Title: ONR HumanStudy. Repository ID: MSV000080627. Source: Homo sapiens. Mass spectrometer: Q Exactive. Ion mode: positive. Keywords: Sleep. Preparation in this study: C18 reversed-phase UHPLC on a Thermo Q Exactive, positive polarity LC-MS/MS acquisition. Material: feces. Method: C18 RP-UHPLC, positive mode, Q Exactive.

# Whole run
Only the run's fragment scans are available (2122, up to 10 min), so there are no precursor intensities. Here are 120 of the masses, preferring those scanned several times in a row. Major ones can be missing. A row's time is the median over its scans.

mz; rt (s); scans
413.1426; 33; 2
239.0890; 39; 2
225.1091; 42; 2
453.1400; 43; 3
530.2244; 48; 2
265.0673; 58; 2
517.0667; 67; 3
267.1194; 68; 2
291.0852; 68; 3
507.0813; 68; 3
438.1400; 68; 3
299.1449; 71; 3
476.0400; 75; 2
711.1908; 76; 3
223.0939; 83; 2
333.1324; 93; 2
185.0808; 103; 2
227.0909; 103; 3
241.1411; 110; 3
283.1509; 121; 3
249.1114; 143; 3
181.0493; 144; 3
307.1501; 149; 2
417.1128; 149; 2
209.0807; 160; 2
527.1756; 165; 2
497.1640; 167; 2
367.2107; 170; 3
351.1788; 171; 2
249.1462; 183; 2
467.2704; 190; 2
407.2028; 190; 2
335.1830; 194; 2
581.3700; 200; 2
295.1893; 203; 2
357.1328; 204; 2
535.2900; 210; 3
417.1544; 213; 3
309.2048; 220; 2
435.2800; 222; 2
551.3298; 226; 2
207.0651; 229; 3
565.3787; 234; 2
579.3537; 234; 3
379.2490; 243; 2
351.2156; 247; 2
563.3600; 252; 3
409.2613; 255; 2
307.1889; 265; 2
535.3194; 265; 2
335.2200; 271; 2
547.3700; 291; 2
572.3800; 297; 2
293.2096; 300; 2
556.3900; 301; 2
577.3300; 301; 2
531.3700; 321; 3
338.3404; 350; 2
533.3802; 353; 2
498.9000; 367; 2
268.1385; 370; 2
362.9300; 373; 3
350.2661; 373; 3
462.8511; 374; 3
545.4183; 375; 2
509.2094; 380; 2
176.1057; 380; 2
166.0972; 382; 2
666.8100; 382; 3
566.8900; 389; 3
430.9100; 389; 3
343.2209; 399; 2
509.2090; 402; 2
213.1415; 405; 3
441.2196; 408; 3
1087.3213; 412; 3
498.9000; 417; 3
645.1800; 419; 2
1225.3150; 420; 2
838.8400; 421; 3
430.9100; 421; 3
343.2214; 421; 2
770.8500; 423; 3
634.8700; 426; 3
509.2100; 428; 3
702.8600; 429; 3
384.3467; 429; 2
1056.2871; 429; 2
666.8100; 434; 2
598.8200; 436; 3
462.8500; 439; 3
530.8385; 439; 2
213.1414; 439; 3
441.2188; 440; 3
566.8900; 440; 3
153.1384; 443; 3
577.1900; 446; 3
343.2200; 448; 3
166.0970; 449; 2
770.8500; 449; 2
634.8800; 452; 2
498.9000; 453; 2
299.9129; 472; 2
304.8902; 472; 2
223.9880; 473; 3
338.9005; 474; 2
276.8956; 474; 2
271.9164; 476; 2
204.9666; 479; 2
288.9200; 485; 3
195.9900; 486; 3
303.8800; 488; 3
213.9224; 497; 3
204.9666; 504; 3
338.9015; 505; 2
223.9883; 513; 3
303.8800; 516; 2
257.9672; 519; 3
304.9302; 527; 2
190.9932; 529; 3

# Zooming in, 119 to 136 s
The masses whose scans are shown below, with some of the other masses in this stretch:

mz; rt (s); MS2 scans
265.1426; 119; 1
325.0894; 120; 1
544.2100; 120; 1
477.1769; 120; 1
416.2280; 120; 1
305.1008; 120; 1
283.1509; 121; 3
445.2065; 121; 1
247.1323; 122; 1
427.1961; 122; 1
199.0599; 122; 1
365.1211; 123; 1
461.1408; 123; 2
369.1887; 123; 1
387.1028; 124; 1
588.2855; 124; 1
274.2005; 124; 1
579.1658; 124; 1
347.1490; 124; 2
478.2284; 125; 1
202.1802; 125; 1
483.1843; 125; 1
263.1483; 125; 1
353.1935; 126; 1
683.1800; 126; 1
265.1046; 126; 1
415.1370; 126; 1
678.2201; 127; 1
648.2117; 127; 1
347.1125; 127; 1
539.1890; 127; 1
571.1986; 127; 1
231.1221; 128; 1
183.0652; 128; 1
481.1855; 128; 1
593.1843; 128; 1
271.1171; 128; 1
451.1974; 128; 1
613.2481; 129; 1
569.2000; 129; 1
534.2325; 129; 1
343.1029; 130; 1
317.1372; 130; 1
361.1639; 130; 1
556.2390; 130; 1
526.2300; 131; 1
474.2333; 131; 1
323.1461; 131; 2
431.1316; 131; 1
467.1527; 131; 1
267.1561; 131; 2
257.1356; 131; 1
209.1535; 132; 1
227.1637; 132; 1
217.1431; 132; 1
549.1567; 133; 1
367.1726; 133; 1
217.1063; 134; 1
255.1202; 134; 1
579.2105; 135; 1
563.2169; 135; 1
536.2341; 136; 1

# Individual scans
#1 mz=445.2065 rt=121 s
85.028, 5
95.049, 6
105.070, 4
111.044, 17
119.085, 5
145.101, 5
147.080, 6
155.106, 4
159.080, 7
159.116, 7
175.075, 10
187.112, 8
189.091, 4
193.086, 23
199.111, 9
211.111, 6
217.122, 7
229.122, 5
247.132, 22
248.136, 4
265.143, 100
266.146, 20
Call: Level 2: C21H32O10 | [M+H]+ | C1(O)(C=CC(C)=CC(=O)O)C2(C)COC1(C)CC(OC1OC(CO)C(O)C(O)C1O)C2 A positional isomer or stereoisomer could give the same spectrum.
Peak assignments: 85.028: C4H5O2+; 95.049: C6H7O+; 105.070: C8H9+; 111.044: C6H7O2+; 119.085: C9H11+; 145.101: C11H13+; 147.080: C10H11O+; 159.080: C11H11O+; 159.116: C12H15+; 175.075: C11H11O2+; 187.112: C13H15O+; 189.091: C12H13O2+; 193.086: C11H13O3+; 199.111: C14H15O+; 211.111: C15H15O+; 217.122: C14H17O2+; 229.122: C15H17O2+; 247.132: C15H19O3+ (C6H14O7 lost); 265.143: C15H21O4+ (C6H12O6 lost)

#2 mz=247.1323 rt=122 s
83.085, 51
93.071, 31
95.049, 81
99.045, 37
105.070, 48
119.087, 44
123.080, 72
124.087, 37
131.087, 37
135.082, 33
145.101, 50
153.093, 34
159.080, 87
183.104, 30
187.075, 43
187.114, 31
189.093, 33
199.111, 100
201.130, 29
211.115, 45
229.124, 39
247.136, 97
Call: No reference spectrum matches. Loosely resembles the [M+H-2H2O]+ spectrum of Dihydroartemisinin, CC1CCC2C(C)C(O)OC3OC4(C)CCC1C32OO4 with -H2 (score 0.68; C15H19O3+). Formula candidates: C15H19O3+ 0.82. Under C15H19O3+: fragments: 229.124 C15H17O2+, 199.111 C14H15O+, 187.075 C12H11O2+, 159.080 C11H11O+, 145.101 C11H13+, 123.080 C8H11O+, 105.070 C8H9+, 99.045 C5H7O2+, 95.049 C6H7O+, 93.071 C7H9+, 83.085 C6H11+.

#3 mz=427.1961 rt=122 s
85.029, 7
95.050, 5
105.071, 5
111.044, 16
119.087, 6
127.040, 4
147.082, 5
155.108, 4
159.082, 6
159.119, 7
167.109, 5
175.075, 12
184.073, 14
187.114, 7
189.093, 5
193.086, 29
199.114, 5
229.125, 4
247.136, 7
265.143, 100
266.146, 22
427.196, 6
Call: Comes out with scan 1, and together they fit one molecule, C21H32O10, as [M+H]+ there and [M+H-H2O]+ here. Without that clue: Probably not a sample metabolite as such: calcium adduct ion, CaC18H33N3O6+. (p = 0.51)

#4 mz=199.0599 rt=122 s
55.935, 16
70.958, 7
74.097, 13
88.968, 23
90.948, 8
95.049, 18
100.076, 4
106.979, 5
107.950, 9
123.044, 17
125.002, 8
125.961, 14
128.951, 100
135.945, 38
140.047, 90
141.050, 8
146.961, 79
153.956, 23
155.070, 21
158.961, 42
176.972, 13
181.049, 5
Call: Likely formula C9H10O5 ([M+H]+, ion C9H11O5+). Much of the strong signal is not assigned to this ion.

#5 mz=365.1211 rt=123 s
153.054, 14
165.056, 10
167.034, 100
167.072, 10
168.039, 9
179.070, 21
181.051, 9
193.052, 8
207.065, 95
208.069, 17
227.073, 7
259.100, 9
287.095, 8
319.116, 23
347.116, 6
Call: Best ion formula, uncertain: C18H21O8+. (p = 0.63).
Peak assignments: 153.054: C8H9O3+; 167.034: C8H7O4+ (C10H14O4 lost); 179.070: C10H11O3+ (C8H10O5 lost); 207.065: C11H11O4+ (C7H10O4 lost); 319.116: C17H19O6+ (CH2O2 lost)

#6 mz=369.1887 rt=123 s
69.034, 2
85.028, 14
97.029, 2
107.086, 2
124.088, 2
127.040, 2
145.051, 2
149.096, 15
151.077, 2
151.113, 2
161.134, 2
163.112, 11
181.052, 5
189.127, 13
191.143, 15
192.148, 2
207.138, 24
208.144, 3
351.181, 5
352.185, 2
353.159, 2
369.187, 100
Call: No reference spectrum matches. Formula candidates: C13H30N4O6P+ 0.11. Losses from the precursor: C6H10O5 to 207.138, C6H12O6 to 189.127. Low-mass fragments fit 151.077 C9H11O2+, 107.086 C8H11+, 85.028 C4H5O2+.

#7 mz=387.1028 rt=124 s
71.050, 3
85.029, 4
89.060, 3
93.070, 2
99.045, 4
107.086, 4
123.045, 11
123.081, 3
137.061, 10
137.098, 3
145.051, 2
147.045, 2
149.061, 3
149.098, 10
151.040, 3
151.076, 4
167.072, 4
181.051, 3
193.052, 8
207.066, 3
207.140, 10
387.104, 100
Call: Best ion formula, uncertain: C18H20NaO8+. This ion alone may not settle the call.

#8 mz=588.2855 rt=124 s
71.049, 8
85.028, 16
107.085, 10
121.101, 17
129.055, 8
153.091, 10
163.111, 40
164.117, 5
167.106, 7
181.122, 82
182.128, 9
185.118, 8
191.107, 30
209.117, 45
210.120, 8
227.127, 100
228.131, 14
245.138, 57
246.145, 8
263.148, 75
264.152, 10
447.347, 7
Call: Ion formula C24H46NO15+; adduct and structure open. (p = 0.93).
Peak assignments: 71.049: C4H7O+; 85.028: C4H5O2+; 107.085: C8H11+; 121.101: C9H13+; 129.055: C6H9O3+; 153.091: C9H13O2+; 163.111: C11H15O+; 167.106: C10H15O2+; 181.122: C11H17O2+; 185.118: C10H17O3+; 191.107: C12H15O2+; 209.117: C12H17O3+; 227.127: C12H19O4+; 245.138: C12H21O5+; 263.148: C12H23O6+

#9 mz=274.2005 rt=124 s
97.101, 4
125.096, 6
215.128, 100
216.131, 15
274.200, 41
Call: Likely formula C14H28NO4 ([M]+, ion C14H28NO4+). (p = 0.95).
Peak assignments: 97.101: C7H13+ (C7H15NO4 lost); 125.096: C8H13O+ (C6H15NO3 lost); 215.128: C11H19O4+ (C3H9N lost); 274.200: C14H28NO4+ (precursor)
Possible structures for C14H28NO4 [M]+ (probability): 2-(8-carboxyoctanoyloxy)ethyl-trimethylazanium, C[N+](C)(C)CCOC(=O)CCCCCCCC(=O)O (in silico), p=21%; not listed, p=79%

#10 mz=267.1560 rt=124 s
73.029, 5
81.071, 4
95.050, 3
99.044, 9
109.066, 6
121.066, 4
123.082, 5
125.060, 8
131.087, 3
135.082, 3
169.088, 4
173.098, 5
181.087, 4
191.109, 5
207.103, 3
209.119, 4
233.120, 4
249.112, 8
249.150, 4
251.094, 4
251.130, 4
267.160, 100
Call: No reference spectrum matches. No confident formula. Low-mass fragments fit 131.087 C10H11+, 81.071 C6H9+, 73.029 C3H5O2+.

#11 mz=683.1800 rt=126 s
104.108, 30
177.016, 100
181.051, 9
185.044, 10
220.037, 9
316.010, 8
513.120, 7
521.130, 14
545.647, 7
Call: Likely formula C28H36O18 ([M+Na]+, ion C28H36NaO18+). (p = 0.91). Likely class: Tannins. This ion alone may not settle the call.
Peak assignments: 177.016: C7H6NaO4+; 181.051: C9H9O4+; 185.044: C8H9O5+

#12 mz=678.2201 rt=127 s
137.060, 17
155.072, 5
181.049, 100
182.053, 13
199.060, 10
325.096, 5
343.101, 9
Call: Appears at about the same time as scan 11, and the two masses fit one molecule, C28H36O18, as [M+Na]+ there and [M+NH4]+ here. That would make the ion C28H40NO18+.
Peak assignments: 137.060: C8H9O2+; 181.049: C9H9O4+; 199.060: C9H11O5+; 343.101: C15H19O9+

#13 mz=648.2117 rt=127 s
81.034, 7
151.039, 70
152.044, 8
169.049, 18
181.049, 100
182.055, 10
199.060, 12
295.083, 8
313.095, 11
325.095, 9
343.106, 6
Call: Likely formula C27H34O17 ([M+NH4]+, ion C27H38NO17+). (p = 0.99).
Peak assignments: 81.034: C5H5O+; 151.039: C8H7O3+; 169.049: C8H9O4+; 181.049: C9H9O4+; 199.060: C9H11O5+

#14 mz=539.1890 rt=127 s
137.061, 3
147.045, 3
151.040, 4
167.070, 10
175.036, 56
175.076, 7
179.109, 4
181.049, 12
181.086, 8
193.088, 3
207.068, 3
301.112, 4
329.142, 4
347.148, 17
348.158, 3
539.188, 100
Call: [M+Na]+ of C27H32O10; a weak lead is COc1cc(C(O)C(CO)Oc2ccc(C(O)C(CO)c3ccc(O)c(OC)c3)cc2OC)ccc1O or something close to it. This ion alone may not settle the call. (p = 0.52).
Peak assignments: 137.061: C8H9O2+; 147.045: C9H7O2+; 167.070: C9H11O3+; 175.036: C8H8NaO3+; 175.076: C11H11O2+; 181.049: C9H9O4+; 181.086: C10H13O3+; 301.112: C10H21O10+; 329.142: C12H25O10+; 539.188: C27H32NaO10+ (precursor)

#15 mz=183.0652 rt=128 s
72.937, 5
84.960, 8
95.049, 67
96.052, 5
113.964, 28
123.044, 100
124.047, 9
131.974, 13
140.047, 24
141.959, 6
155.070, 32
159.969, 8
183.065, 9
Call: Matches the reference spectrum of Syringaldehyde. Formula C9H10O4, ion [M+H]+, structure COc1cc(C=O)cc(OC)c1O.
Peak assignments: 95.049: C6H7O+ (C3H4O3 lost); 123.044: C7H7O2+ (C2H4O2 lost); 155.070: C8H11O3+ (CO lost); 183.065: C9H11O4+ (precursor)

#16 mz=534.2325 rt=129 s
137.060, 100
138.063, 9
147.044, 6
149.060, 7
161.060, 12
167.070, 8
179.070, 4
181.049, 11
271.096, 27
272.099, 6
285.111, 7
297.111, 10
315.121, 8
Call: Comes out with scan 14, and together they fit one molecule, C27H32O10, as [M+Na]+ there and [M+NH4]+ here. The ion is then C27H36NO10+.
Peak assignments: 137.060: C8H9O2+; 147.044: C9H7O2+; 149.060: C9H9O2+; 161.060: C10H9O2+; 167.070: C9H11O3+; 179.070: C10H11O3+; 181.049: C9H9O4+; 271.096: C16H15O4+; 285.111: C17H17O4+; 297.111: C18H17O4+; 315.121: C18H19O5+
Possible structures for C27H32O10 [M+NH4]+ (probability): COc1cc(C(O)C(CO)Oc2ccc(C(O)C(CO)c3ccc(O)c(OC)c3)cc2OC)ccc1O, p=44%; COc1cc(C(O)C(CO)Oc2ccc(C(O)C(CO)Oc3ccccc3OC)cc2OC)ccc1O, p=6%; not listed, p=50%

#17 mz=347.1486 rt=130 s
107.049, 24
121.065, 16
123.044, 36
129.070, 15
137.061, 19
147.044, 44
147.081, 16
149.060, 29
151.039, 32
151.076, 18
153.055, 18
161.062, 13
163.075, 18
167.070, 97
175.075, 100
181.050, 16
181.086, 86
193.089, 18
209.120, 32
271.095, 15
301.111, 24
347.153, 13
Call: Likely formula C19H22O6 ([M+H]+, ion C19H23O6+). (p = 0.89).
Peak assignments: 107.049: C7H7O+; 121.065: C8H9O+; 123.044: C7H7O2+; 129.070: C10H9+; 147.044: C9H7O2+; 147.081: C10H11O+; 149.060: C9H9O2+ (C10H14O4 lost); 151.039: C8H7O3+ (C11H16O3 lost); 151.076: C9H11O2+ (C10H12O4 lost); 153.055: C8H9O3+ (C11H14O3 lost); 163.075: C10H11O2+ (C9H12O4 lost); 167.070: C9H11O3+ (C10H12O3 lost); 175.075: C11H11O2+ (C8H12O4 lost); 181.050: C9H9O4+ (C10H14O2 lost); 181.086: C10H13O3+ (C9H10O3 lost); 271.095: C16H15O4+ (C3H8O2 lost)

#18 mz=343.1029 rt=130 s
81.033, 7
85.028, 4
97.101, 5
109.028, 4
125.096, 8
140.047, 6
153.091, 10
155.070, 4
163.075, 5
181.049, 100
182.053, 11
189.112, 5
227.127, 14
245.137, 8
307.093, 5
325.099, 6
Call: Best ion formula, uncertain: C15H19O9+. (p = 0.75).
Peak assignments: 81.033: C5H5O+; 85.028: C4H5O2+; 97.101: C7H13+; 109.028: C6H5O2+; 125.096: C8H13O+; 153.091: C9H13O2+ (C6H6O7 lost); 155.070: C8H11O3+ (C7H8O6 lost); 163.075: C10H11O2+ (C5H8O7 lost); 181.049: C9H9O4+ (C6H10O5 lost); 227.127: C12H19O4+ (C3O5 lost)

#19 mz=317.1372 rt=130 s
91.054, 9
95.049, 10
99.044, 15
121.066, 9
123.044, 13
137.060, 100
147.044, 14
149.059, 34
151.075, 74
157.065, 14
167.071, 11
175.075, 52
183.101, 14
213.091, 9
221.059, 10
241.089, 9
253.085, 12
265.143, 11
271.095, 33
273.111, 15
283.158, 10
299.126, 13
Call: Ion formula C18H21O5+; adduct and structure open. (p = 1.00).
Peak assignments: 91.054: C7H7+; 95.049: C6H7O+; 99.044: C5H7O2+; 123.044: C7H7O2+ (C11H14O3 lost); 137.060: C8H9O2+ (C10H12O3 lost); 147.044: C9H7O2+ (C9H14O3 lost); 149.059: C9H9O2+ (C9H12O3 lost); 151.075: C9H11O2+ (C9H10O3 lost); 157.065: C11H9O+ (C7H12O4 lost); 167.071: C9H11O3+ (C9H10O2 lost); 175.075: C11H11O2+ (C7H10O3 lost); 183.101: C10H15O3+ (C8H6O2 lost); 213.091: C14H13O2+ (C4H8O3 lost); 221.059: C15H9O2+; 253.085: C16H13O3+; 271.095: C16H15O4+ (C2H6O lost); 273.111: C16H17O4+ (C2H4O lost); 299.126: C18H19O4+ (H2O lost)

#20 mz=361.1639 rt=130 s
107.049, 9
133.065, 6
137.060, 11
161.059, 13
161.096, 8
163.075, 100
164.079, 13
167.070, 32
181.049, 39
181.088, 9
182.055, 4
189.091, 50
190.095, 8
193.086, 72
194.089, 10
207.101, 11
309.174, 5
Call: Ion formula C20H25O6+; adduct and structure open. A better scan would help confirm this. (p = 0.90).
Peak assignments: 107.049: C7H7O+; 133.065: C9H9O+; 137.060: C8H9O2+; 161.059: C10H9O2+; 161.096: C11H13O+; 163.075: C10H11O2+ (C10H14O4 lost); 167.070: C9H11O3+ (C11H14O3 lost); 181.049: C9H9O4+ (C11H16O2 lost); 189.091: C12H13O2+ (C8H12O4 lost); 193.086: C11H13O3+ (C9H12O3 lost); 207.101: C12H15O3+ (C8H10O3 lost)

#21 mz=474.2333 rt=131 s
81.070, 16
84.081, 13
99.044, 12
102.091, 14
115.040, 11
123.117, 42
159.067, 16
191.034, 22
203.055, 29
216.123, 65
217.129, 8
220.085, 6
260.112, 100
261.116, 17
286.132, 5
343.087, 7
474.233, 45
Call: Best ion formula, uncertain: C22H36NO10+. (p = 0.70).
Peak assignments: 81.070: C6H9+; 84.081: C5H10N+; 99.044: C5H7O2+; 102.091: C5H12NO+; 115.040: C5H7O3+; 123.117: C9H15+; 191.034: C10H7O4+; 203.055: C8H11O6+; 216.123: C10H18NO4+; 260.112: C11H18NO6+; 474.233: C22H36NO10+ (precursor)

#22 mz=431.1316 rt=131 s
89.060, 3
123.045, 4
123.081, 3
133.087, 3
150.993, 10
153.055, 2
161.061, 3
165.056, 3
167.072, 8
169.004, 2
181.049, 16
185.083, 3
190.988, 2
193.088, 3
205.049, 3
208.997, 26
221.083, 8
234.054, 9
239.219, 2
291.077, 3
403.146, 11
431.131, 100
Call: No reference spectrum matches. No confident formula. Low-mass fragments fit 123.081 C8H11O+, 123.045 C7H7O2+, 89.060 C4H9O2+.

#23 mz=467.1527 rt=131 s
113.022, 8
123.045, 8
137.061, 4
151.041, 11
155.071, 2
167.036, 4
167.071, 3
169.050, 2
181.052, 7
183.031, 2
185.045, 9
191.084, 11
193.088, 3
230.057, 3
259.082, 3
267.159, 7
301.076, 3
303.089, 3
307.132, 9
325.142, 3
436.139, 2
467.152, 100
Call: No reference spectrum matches. No confident formula. Low-mass fragments fit 123.045 C7H7O2+.

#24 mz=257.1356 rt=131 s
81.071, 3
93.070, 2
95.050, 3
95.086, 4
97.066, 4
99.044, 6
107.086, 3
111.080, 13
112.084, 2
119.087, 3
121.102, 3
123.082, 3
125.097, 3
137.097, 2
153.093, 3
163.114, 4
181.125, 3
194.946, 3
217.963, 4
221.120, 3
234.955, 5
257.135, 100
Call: Likely formula C11H22O5 ([M+Na]+, ion C11H22NaO5+). This ion alone may not settle the call. (p = 0.92).
Peak assignments: 81.071: C6H9+; 93.070: C7H9+; 95.050: C6H7O+; 95.086: C7H11+; 97.066: C6H9O+; 99.044: C5H7O2+; 107.086: C8H11+; 111.080: C7H11O+; 121.102: C9H13+; 125.097: C8H13O+; 137.097: C9H13O+; 257.135: C11H22NaO5+ (precursor)

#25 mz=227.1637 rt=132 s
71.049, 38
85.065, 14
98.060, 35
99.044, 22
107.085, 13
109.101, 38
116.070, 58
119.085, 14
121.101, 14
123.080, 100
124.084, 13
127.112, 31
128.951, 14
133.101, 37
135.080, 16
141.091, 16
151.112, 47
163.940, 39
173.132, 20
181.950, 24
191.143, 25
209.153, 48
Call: Likely formula C13H22O3 ([M+H]+, ion C13H23O3+). (p = 0.87).
Peak assignments: 71.049: C4H7O+ (C9H16O2 lost); 85.065: C5H9O+ (C8H14O2 lost); 99.044: C5H7O2+ (C8H16O lost); 107.085: C8H11+ (C5H12O3 lost); 109.101: C8H13+ (C5H10O3 lost); 119.085: C9H11+; 121.101: C9H13+ (C4H10O3 lost); 123.080: C8H11O+ (C5H12O2 lost); 127.112: C8H15O+ (C5H8O2 lost); 133.101: C10H13+; 141.091: C8H13O2+ (C5H10O lost); 151.112: C10H15O+ (C3H8O2 lost); 173.132: C13H17+ (3 H2O lost); 191.143: C13H19O+ (2 H2O lost); 209.153: C13H21O2+ (H2O lost)

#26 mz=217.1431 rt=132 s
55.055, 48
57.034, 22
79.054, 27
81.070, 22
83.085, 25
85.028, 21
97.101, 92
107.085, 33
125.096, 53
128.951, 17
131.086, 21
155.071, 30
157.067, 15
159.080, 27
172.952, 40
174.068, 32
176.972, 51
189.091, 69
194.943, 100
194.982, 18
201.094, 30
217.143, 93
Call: Best ion formula, uncertain: C11H21O4+.

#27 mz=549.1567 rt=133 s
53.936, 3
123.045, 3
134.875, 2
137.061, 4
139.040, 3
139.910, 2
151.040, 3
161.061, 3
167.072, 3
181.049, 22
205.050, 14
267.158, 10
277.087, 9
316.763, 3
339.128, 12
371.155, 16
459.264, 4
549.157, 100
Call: Best ion formula, uncertain: C24H30NaO13+. This ion alone may not settle the call. (p = 0.69).
Peak assignments: 123.045: C7H7O2+; 137.061: C8H9O2+; 181.049: C9H9O4+; 205.050: C11H9O4+; 549.157: C24H30NaO13+ (precursor)

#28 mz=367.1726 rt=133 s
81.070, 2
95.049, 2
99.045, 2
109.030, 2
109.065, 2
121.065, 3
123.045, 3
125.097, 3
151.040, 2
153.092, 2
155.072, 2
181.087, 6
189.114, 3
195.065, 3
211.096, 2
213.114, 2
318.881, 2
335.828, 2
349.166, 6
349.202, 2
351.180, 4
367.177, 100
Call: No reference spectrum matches. No confident formula. Low-mass fragments fit 125.097 C8H13O+, 123.045 C7H7O2+, 99.045 C5H7O2+, 81.070 C6H9+.

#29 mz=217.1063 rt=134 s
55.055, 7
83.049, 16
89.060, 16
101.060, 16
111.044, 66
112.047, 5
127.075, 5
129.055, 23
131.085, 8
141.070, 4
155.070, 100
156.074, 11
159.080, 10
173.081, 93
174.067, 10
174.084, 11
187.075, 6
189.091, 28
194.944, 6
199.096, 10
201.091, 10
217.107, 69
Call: Tentatively Lactone G (AA-DEG), O=C1CCCCC(=O)OCCOCCO1 (C10H16O5, [M+H]+). (p = 0.55).
Peak assignments: 55.055: C4H7+ (C6H10O5 lost); 83.049: C5H7O+ (C5H10O4 lost); 89.060: C4H9O2+ (C6H8O3 lost); 101.060: C5H9O2+ (C5H8O3 lost); 111.044: C6H7O2+ (C4H10O3 lost); 127.075: C7H11O2+ (C3H6O3 lost); 129.055: C6H9O3+ (C4H8O2 lost); 155.070: C8H11O3+ (C2H6O2 lost); 173.081: C8H13O4+ (C2H4O lost); 199.096: C10H15O4+ (H2O lost); 217.107: C10H17O5+ (precursor)
Possible structures for C10H16O5 [M+H]+ (probability): Lactone G (AA-DEG), O=C1CCCCC(=O)OCCOCCO1, p=55%; not listed, p=45%

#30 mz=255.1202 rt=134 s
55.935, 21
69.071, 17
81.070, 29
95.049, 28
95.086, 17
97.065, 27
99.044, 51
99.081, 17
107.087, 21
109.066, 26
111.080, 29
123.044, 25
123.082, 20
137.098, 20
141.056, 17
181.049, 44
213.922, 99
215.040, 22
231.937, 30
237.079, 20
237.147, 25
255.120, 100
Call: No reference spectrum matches. No confident formula. Low-mass fragments fit 99.081 C6H11O+, 95.086 C7H11+, 81.070 C6H9+, 69.071 C5H9+.

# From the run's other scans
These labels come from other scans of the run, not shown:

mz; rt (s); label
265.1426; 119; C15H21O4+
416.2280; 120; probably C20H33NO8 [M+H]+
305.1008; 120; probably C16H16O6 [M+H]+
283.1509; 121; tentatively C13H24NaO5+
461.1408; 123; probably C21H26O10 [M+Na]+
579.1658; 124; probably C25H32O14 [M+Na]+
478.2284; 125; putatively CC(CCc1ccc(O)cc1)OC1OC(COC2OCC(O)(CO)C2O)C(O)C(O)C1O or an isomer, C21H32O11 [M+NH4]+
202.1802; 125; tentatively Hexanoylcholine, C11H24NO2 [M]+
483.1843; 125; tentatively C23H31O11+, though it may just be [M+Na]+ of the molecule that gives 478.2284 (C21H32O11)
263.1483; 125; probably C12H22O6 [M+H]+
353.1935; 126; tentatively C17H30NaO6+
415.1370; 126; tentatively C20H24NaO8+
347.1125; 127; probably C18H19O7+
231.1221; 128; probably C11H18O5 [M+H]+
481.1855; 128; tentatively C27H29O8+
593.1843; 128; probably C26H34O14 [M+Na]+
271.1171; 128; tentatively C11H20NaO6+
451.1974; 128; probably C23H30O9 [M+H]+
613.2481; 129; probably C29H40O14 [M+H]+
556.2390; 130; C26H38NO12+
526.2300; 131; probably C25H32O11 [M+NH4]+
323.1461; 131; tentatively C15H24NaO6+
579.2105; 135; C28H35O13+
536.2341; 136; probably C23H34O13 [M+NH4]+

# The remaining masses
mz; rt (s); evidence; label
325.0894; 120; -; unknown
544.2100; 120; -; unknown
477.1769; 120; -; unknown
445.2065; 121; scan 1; putatively CC(C=CC1(O)C2(C)COC1(C)CC(OC1OC(CO)C(O)C(O)C1O)C2)=CC(=O)O or an isomer, C21H32O10 [M+H]+
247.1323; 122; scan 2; unknown
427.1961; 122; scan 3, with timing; probably [M+H-H2O]+ of the molecule that gives 445.2065 (C21H32O10)
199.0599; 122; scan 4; probably C9H10O5 [M+H]+ (the spectrum may be mixed)
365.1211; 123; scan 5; tentatively C18H21O8+
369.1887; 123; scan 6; unknown
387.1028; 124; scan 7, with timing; probably [2M+Na]+ of the molecule that gives 183.0652 (putatively Syringaldehyde)
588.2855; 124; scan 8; C24H46NO15+
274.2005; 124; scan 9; probably C14H28NO4 [M]+
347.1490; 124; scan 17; probably C19H22O6 [M+H]+
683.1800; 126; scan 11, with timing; probably [M+Na]+ of the molecule that gives 678.2201 (C28H36O18)
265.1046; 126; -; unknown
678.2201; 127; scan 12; probably C28H36O18 [M+NH4]+
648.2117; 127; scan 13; probably C27H34O17 [M+NH4]+
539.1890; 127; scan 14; tentatively COc1cc(C(O)C(CO)Oc2ccc(C(O)C(CO)c3ccc(O)c(OC)c3)cc2OC)ccc1O or an isomer, C27H32O10 [M+Na]+
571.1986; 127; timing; probably [M+H]+ of the molecule that gives 593.1843 (C26H34O14)
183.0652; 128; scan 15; putatively Syringaldehyde, C9H10O4 [M+H]+
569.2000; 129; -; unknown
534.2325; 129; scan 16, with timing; probably [M+NH4]+ of the molecule that gives 539.1890 (C27H32O10)
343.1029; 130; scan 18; tentatively C15H19O9+
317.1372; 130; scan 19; C18H21O5+
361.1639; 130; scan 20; probably C20H25O6+
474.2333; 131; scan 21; tentatively C22H36NO10+
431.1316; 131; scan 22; unknown
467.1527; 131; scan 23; unknown
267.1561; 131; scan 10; unknown
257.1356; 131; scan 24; probably C11H22O5 [M+Na]+
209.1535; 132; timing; probably [M+H-H2O]+ of the molecule that gives 227.1637 (C13H22O3)
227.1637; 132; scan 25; probably C13H22O3 [M+H]+
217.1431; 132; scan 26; tentatively C11H21O4+
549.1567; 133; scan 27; tentatively C24H30NaO13+
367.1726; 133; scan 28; unknown
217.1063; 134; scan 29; tentatively Lactone G (AA-DEG), C10H16O5 [M+H]+, usually a lab contaminant
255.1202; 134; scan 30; unknown
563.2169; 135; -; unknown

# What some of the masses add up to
- At 121 s, 2 masses probably come from one molecule, putatively CC(C=CC1(O)C2(C)COC1(C)CC(OC1OC(CO)C(O)C(O)C1O)C2)=CC(=O)O or an isomer (C21H32O10): 445.2065 [M+H]+ and 427.1961 [M+H-H2O]+.
- At 127 s, 2 masses probably come from one molecule, C28H36O18: 678.2201 [M+NH4]+ and 683.1800 [M+Na]+.
- At 127 s, 2 masses probably come from one molecule, tentatively COc1cc(C(O)C(CO)Oc2ccc(C(O)C(CO)c3ccc(O)c(OC)c3)cc2OC)ccc1O or an isomer (C27H32O10): 539.1890 [M+Na]+ and 534.2325 [M+NH4]+.
- At 128 s, 2 masses probably come from one molecule, putatively Syringaldehyde (C9H10O4): 183.0652 [M+H]+ and 387.1028 [2M+Na]+.
- At 128 s, 2 masses probably come from one molecule, C26H34O14: 593.1843 [M+Na]+ and 571.1986 [M+H]+.
- At 132 s, 2 masses probably come from one molecule, C13H22O3: 227.1637 [M+H]+ and 209.1535 [M+H-H2O]+.